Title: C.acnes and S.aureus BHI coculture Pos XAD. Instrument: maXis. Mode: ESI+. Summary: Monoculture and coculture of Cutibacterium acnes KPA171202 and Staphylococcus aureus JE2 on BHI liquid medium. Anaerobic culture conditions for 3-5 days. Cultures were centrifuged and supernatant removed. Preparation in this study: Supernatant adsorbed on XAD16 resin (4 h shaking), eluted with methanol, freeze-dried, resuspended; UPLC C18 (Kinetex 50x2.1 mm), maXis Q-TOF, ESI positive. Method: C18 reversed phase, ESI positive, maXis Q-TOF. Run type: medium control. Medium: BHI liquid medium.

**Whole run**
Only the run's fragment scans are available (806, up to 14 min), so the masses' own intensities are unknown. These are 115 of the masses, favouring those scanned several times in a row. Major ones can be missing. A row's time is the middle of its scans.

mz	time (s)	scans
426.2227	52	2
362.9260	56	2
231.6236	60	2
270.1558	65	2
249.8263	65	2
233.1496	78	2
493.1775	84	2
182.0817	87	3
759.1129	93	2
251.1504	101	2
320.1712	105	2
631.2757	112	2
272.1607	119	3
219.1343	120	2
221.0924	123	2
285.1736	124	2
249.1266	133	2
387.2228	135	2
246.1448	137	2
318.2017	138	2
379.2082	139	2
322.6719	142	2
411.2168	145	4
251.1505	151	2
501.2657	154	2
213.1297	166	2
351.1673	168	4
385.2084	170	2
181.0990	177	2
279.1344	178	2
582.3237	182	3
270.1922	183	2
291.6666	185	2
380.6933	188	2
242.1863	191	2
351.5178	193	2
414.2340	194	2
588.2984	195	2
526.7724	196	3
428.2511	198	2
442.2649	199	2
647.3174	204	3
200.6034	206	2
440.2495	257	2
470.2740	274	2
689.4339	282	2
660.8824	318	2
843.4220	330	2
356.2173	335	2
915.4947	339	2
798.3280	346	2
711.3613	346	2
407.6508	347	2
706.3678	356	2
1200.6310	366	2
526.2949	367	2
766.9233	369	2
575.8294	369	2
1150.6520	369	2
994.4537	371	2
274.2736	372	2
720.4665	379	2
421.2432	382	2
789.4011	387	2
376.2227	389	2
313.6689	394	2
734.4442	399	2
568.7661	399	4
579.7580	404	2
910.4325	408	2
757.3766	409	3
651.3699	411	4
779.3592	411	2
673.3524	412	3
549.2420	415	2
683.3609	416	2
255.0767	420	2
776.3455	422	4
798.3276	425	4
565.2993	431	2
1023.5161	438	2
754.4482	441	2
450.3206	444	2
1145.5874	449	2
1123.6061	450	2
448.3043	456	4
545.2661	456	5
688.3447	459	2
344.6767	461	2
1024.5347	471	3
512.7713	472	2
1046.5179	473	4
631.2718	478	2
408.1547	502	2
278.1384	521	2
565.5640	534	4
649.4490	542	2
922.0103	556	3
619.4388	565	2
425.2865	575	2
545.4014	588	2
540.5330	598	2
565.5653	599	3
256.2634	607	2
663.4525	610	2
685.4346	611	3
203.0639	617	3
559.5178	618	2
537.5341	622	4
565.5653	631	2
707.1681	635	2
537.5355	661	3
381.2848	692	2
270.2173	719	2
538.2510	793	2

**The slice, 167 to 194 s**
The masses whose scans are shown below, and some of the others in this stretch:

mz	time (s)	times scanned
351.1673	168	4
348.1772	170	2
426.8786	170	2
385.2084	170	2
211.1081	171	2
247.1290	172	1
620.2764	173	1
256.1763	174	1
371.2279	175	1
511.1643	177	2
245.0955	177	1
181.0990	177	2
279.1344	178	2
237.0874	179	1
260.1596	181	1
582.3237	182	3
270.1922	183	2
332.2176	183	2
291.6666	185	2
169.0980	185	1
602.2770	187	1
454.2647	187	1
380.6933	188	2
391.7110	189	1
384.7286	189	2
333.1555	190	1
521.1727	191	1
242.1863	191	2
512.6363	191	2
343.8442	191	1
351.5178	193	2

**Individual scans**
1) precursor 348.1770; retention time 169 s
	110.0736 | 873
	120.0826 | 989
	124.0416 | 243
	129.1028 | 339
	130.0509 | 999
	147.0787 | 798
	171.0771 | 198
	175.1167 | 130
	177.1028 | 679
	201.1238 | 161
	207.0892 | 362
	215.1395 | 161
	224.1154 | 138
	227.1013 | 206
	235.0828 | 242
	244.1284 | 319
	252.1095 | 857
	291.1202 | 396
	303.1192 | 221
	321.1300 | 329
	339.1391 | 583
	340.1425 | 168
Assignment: Low-mass fragments fit 171.0771 C7H11N2O3+, 130.0509 C5H8NO3+, 129.1028 C6H13N2O+. Formula: undetermined. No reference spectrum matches.

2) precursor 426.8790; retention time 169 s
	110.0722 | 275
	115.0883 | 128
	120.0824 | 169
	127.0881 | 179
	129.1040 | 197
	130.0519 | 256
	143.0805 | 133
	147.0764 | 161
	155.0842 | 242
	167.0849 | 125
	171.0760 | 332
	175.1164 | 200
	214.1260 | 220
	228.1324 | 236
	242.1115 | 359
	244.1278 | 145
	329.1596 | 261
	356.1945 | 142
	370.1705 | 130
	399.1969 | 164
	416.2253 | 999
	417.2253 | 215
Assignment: Formula: undetermined. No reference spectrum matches.

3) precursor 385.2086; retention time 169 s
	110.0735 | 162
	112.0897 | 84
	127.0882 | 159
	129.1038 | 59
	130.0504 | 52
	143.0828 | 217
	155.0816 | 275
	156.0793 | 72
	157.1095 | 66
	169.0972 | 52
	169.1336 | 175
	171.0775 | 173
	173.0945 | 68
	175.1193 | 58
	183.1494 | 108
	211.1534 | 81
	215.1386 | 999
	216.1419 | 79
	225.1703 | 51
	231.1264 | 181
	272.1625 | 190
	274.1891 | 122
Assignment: Best ion formula, uncertain: C17H29N4O6+.
Fragment ions: 272.1625: C12H22N3O4+; 231.1264: C14H17NO2+•; 183.1494: C10H19N2O+; 175.1193: C6H15N4O2+; 171.0775: C7H11N2O3+; 169.1336: C9H17N2O+; 169.0972: C8H13N2O2+; 157.1095: C6H13N4O+; 155.0816: C7H11N2O2+; 143.0828: C6H11N2O2+; 130.0504: C5H8NO3+; 129.1038: C6H13N2O+; 127.0882: C6H11N2O+

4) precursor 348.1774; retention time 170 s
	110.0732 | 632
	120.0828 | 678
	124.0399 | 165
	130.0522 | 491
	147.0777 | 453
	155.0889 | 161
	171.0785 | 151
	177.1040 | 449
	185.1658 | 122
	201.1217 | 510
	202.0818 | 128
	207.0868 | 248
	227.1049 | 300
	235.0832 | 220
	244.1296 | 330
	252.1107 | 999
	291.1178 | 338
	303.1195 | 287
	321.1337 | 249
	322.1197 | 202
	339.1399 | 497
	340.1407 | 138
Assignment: Low-mass fragments fit 147.0777 C5H11N2O3+, 124.0399 C6H6NO2+. Formula: undetermined. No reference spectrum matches.

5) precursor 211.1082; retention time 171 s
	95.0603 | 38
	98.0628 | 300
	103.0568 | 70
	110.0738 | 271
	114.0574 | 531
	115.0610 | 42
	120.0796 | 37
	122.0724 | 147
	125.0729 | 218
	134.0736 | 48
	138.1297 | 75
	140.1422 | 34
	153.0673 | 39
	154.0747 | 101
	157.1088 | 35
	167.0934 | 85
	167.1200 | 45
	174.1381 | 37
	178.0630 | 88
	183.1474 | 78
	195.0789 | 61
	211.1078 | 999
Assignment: Best ion formula, uncertain: C10H15N2O3+. A better scan would help confirm this.

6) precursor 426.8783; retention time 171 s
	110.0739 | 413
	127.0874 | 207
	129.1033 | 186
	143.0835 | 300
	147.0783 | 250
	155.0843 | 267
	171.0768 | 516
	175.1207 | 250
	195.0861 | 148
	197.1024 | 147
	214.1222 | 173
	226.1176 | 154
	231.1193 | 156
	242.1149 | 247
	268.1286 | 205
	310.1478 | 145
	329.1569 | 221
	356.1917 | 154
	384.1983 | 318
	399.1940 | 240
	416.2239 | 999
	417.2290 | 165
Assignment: Low-mass fragments fit 171.0768 C7H11N2O3+, 129.1033 C6H13N2O+, 127.0874 C6H11N2O+. Formula: undetermined. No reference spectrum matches.

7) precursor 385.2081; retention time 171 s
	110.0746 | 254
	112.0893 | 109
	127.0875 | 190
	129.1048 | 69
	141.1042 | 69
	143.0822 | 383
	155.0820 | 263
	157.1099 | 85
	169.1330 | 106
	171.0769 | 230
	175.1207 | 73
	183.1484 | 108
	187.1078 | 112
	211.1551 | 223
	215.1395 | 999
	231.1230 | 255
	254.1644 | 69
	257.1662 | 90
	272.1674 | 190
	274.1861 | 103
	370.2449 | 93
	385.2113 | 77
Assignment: Best ion formula, uncertain: C17H29N4O6+.
Fragment ions: 385.2113: precursor; 257.1662: C16H21N2O+; 231.1230: C11H19O5+; 215.1395: C10H19N2O3+; 187.1078: C8H15N2O3+; 175.1207: C6H15N4O2+; 171.0769: C7H11N2O3+; 157.1099: C6H13N4O+; 155.0820: C7H11N2O2+; 143.0822: C6H11N2O2+; 127.0875: C6H11N2O+

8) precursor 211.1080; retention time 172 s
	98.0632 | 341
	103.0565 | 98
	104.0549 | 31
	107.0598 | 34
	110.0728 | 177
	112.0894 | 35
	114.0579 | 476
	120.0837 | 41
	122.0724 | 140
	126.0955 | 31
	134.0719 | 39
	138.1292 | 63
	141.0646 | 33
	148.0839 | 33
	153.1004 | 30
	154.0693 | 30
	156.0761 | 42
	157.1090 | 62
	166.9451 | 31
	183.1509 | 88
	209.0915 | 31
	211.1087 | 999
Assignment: Best ion formula, uncertain: C10H15N2O3+. A better scan would help confirm this.

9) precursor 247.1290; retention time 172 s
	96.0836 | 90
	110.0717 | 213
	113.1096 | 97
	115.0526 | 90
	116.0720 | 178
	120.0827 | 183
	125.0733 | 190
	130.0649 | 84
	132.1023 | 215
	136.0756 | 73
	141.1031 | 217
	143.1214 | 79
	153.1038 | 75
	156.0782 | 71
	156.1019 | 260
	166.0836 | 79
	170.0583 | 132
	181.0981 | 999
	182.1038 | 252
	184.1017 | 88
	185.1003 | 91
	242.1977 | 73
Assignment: Likely formula C10H18N2O5 ([M+H]+, ion C10H19N2O5+). A better scan would help confirm this.
Fragment ions: 181.0981: C9H13N2O2+; 170.0583: C8H10O4+•; 156.1019: C8H14NO2+; 153.1038: C8H13N2O+; 141.1031: C7H13N2O+; 136.0756: C8H10NO+; 132.1023: C6H14NO2+; 130.0649: C9H8N+; 116.0720: C5H10NO2+

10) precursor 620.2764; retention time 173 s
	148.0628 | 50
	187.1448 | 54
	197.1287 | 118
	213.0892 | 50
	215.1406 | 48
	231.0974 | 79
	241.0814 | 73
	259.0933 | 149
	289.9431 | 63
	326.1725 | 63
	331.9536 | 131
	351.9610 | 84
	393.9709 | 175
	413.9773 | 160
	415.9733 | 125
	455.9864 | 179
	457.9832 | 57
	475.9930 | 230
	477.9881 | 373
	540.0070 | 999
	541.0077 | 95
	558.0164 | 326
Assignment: The ion is C25H42N5O13+. A better scan would help confirm this. Some main peaks are unassigned, so the spectrum may be mixed.

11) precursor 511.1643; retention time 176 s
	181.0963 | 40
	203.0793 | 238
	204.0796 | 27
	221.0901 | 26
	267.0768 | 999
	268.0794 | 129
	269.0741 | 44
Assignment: Best ion formula, uncertain: C20H32N4NaO6S2+. Likely class: Carboxylic acids and derivatives.

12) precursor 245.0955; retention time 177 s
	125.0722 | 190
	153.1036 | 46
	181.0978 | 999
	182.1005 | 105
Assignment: [M+H]+ of C10H16N2O3S; a weak lead is Cyclo(L-Pro-OMet), C[S+]([O-])CCC1NC(=O)C2CCCN2C1=O or something close to it. Likely class: Carboxylic acids and derivatives.
Fragment ions: 181.0978: C9H13N2O2+; 153.1036: C8H13N2O+; 125.0722: C6H9N2O+

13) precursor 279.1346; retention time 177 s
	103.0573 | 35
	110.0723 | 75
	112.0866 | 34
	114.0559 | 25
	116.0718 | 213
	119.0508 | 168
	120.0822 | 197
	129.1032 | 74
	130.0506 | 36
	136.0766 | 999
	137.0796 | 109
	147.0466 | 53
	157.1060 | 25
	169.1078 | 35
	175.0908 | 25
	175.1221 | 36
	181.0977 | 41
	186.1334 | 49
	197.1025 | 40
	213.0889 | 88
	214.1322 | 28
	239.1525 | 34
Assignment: [M+H]+ of C14H18N2O4; a weak lead is tyrosyl-proline, NC(Cc1ccc(O)cc1)C(=O)N1CCCC1C(=O)O or something close to it. Likely class: Carboxylic acids and derivatives. A better scan would help confirm this.
Ranked candidates for C14H18N2O4 [M+H]+: tyrosyl-proline, NC(Cc1ccc(O)cc1)C(=O)N1CCCC1C(=O)O: 0.35; none of these: 0.65
Fragment ions: 213.0889: C9H13N2O4+; 181.0977: C9H13N2O2+; 136.0766: C8H10NO+; 129.1032: C6H13N2O+; 120.0822: C8H10N+; 116.0718: C5H10NO2+

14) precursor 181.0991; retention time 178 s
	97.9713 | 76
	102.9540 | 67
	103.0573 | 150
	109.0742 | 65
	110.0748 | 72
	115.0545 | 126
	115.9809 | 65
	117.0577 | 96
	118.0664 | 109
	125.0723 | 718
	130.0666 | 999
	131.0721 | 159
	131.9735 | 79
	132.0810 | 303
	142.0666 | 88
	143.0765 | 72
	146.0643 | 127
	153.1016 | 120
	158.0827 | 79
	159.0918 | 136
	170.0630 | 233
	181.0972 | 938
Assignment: Best ion formula, uncertain: C9H13N2O2+.

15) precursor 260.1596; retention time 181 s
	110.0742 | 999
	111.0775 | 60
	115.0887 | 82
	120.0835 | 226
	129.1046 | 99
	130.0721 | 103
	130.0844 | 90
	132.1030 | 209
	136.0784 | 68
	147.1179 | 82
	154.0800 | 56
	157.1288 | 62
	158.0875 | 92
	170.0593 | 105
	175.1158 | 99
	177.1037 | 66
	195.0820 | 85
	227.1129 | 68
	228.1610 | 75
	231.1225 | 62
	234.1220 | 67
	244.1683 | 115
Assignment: Low-mass fragments fit 132.1030 C6H14NO2+. Formula: undetermined. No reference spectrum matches.

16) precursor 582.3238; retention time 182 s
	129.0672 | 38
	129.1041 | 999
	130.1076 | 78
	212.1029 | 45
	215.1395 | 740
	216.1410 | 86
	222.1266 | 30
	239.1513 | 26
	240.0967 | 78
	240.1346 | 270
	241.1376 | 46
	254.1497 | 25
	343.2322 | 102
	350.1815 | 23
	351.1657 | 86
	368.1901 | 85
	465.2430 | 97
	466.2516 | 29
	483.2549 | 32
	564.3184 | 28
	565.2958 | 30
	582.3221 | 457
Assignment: Likely formula C26H43N7O8 ([M+H]+, ion C26H44N7O8+).
Fragment ions: 582.3221: precursor; 368.1901: C11H26N7O7+; 343.2322: C11H31N6O6+; 215.1395: C10H19N2O3+

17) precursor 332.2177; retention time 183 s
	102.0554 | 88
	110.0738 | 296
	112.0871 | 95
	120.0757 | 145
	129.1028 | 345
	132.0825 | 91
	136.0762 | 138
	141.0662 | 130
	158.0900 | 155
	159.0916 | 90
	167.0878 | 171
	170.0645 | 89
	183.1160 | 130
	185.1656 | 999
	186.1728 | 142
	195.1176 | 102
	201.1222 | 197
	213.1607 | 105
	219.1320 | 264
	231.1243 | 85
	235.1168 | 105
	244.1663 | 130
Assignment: Best ion formula, uncertain: C15H30N3O5+. A better scan would help confirm this.
Ranked candidates for C15H29N3O5 [M+H]+: Leu-Val-Thr, CC(C)CC(N)C(=O)NC(C(=O)NC(C(=O)O)C(C)O)C(C)C: 0.08; Ile-Val-Thr, CCC(C)C(N)C(=O)NC(C(=O)NC(C(=O)O)C(C)O)C(C)C: 0.03; Ile-Ser-Ile, CCC(C)C(N)C(=O)NC(CO)C(=O)NC(C(=O)O)C(C)CC: 0.03; none of these: 0.86
Fragment ions: 244.1663: C11H22N3O3+; 231.1243: C11H19O5+; 213.1607: C11H21N2O2+; 185.1656: C10H21N2O+; 159.0916: C10H11N2+; 141.0662: C6H9N2O2+; 136.0762: C8H10NO+; 132.0825: C9H10N+; 129.1028: C6H13N2O+; 112.0871: C5H10N3+; 102.0554: C4H8NO2+

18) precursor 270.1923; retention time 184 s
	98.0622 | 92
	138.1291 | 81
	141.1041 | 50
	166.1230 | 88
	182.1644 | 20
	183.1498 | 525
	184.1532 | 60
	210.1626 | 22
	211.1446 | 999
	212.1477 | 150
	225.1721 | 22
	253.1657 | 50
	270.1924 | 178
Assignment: [M+H]+ of C12H23N5O2; a weak lead is cyclo(L-Leu-Arg), CC(C)CC1NC(=O)C(CCCNC(=N)N)NC1=O or something close to it.
Ranked candidates for C12H23N5O2 [M+H]+: cyclo(L-Leu-Arg), CC(C)CC1NC(=O)C(CCCNC(=N)N)NC1=O: 0.36; CCC(C)C1NC(=O)C(CCCNC(=N)N)NC1=O (in silico): 0.08; none of these: 0.56
Fragment ions: 270.1924: precursor; 211.1446: C11H19N2O2+; 183.1498: C10H19N2O+; 166.1230: C10H16NO+; 138.1291: C9H16N+

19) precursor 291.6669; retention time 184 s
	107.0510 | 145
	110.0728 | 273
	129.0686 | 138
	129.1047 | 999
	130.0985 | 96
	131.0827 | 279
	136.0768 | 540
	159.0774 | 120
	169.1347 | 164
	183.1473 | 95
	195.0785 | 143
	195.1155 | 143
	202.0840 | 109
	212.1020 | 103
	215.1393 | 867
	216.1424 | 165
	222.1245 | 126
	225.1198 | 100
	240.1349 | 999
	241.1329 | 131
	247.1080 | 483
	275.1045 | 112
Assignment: Formula: undetermined. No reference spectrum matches.

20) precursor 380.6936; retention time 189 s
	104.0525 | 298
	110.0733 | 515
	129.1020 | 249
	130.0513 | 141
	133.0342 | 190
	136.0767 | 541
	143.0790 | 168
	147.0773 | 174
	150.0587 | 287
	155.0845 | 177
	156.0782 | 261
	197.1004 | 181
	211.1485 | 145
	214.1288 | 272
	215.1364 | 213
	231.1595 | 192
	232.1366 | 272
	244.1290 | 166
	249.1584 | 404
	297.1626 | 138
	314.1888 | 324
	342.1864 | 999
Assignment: Low-mass fragments fit 147.0773 C5H11N2O3+, 136.0767 C8H10NO+. Formula: undetermined. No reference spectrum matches.

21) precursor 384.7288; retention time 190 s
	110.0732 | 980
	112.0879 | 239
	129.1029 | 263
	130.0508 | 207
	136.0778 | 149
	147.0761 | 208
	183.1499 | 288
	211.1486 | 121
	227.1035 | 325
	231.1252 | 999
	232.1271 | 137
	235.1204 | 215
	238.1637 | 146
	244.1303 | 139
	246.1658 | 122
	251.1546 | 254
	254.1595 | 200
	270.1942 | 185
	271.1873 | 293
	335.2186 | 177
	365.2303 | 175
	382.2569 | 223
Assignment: Low-mass fragments fit 130.0508 C5H8NO3+, 129.1029 C6H13N2O+. Formula: undetermined. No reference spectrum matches.

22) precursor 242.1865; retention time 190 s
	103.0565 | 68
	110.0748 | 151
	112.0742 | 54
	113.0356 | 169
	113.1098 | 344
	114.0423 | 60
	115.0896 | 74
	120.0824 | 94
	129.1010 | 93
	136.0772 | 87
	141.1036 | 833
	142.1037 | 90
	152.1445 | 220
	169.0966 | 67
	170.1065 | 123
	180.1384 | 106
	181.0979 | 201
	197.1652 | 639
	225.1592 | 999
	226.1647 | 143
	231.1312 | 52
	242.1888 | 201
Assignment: Low-mass fragments fit 152.1445 C10H18N+, 141.1036 C7H13N2O+, 113.0356 C4H5N2O2+. Formula: undetermined. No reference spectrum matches.

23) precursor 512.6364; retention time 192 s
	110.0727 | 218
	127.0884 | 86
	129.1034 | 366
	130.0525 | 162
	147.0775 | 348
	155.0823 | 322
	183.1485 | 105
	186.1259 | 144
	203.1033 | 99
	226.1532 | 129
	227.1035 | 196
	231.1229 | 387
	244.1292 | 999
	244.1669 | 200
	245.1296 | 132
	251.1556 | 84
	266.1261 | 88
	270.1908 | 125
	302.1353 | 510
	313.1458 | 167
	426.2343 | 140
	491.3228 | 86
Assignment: Low-mass fragments fit 155.0823 C7H11N2O2+, 147.0775 C5H11N2O3+, 129.1034 C6H13N2O+. Formula: undetermined. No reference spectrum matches.

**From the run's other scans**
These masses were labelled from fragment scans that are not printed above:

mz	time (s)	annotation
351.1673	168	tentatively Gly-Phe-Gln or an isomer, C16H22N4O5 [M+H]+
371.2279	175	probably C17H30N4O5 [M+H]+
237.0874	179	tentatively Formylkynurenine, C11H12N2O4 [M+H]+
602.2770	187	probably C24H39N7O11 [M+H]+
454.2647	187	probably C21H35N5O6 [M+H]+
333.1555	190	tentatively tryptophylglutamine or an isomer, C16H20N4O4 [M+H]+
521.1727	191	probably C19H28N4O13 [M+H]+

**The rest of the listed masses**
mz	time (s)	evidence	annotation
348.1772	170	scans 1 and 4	unassigned
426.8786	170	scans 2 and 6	unassigned
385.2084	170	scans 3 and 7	tentatively C17H29N4O6+
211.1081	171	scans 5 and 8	tentatively C10H15N2O3+
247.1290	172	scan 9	probably C10H18N2O5 [M+H]+
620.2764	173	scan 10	probably C25H42N5O13+ (the spectrum may be mixed)
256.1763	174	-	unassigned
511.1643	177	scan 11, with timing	probably [2M+Na]+ of the molecule that gives 245.0955 (tentatively Cyclo(L-Pro-OMet) or an isomer)
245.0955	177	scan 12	tentatively Cyclo(L-Pro-OMet) or an isomer, C10H16N2O3S [M+H]+
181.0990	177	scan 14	tentatively C9H13N2O2+
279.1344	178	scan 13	tentatively tyrosyl-proline or an isomer, C14H18N2O4 [M+H]+
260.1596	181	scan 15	unassigned
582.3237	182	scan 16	probably C26H43N7O8 [M+H]+
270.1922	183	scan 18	tentatively cyclo(L-Leu-Arg) or an isomer, C12H23N5O2 [M+H]+
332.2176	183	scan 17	tentatively C15H30N3O5+
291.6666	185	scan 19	unassigned
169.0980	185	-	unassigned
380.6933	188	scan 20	unassigned
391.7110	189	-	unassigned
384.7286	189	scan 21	unassigned
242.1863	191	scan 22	unassigned
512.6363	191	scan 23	unassigned
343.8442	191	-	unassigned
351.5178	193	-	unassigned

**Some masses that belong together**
- At 177 s, 2 masses probably come from one molecule, tentatively Cyclo(L-Pro-OMet) or an isomer (C10H16N2O3S): 245.0955 [M+H]+ and 511.1643 [2M+Na]+.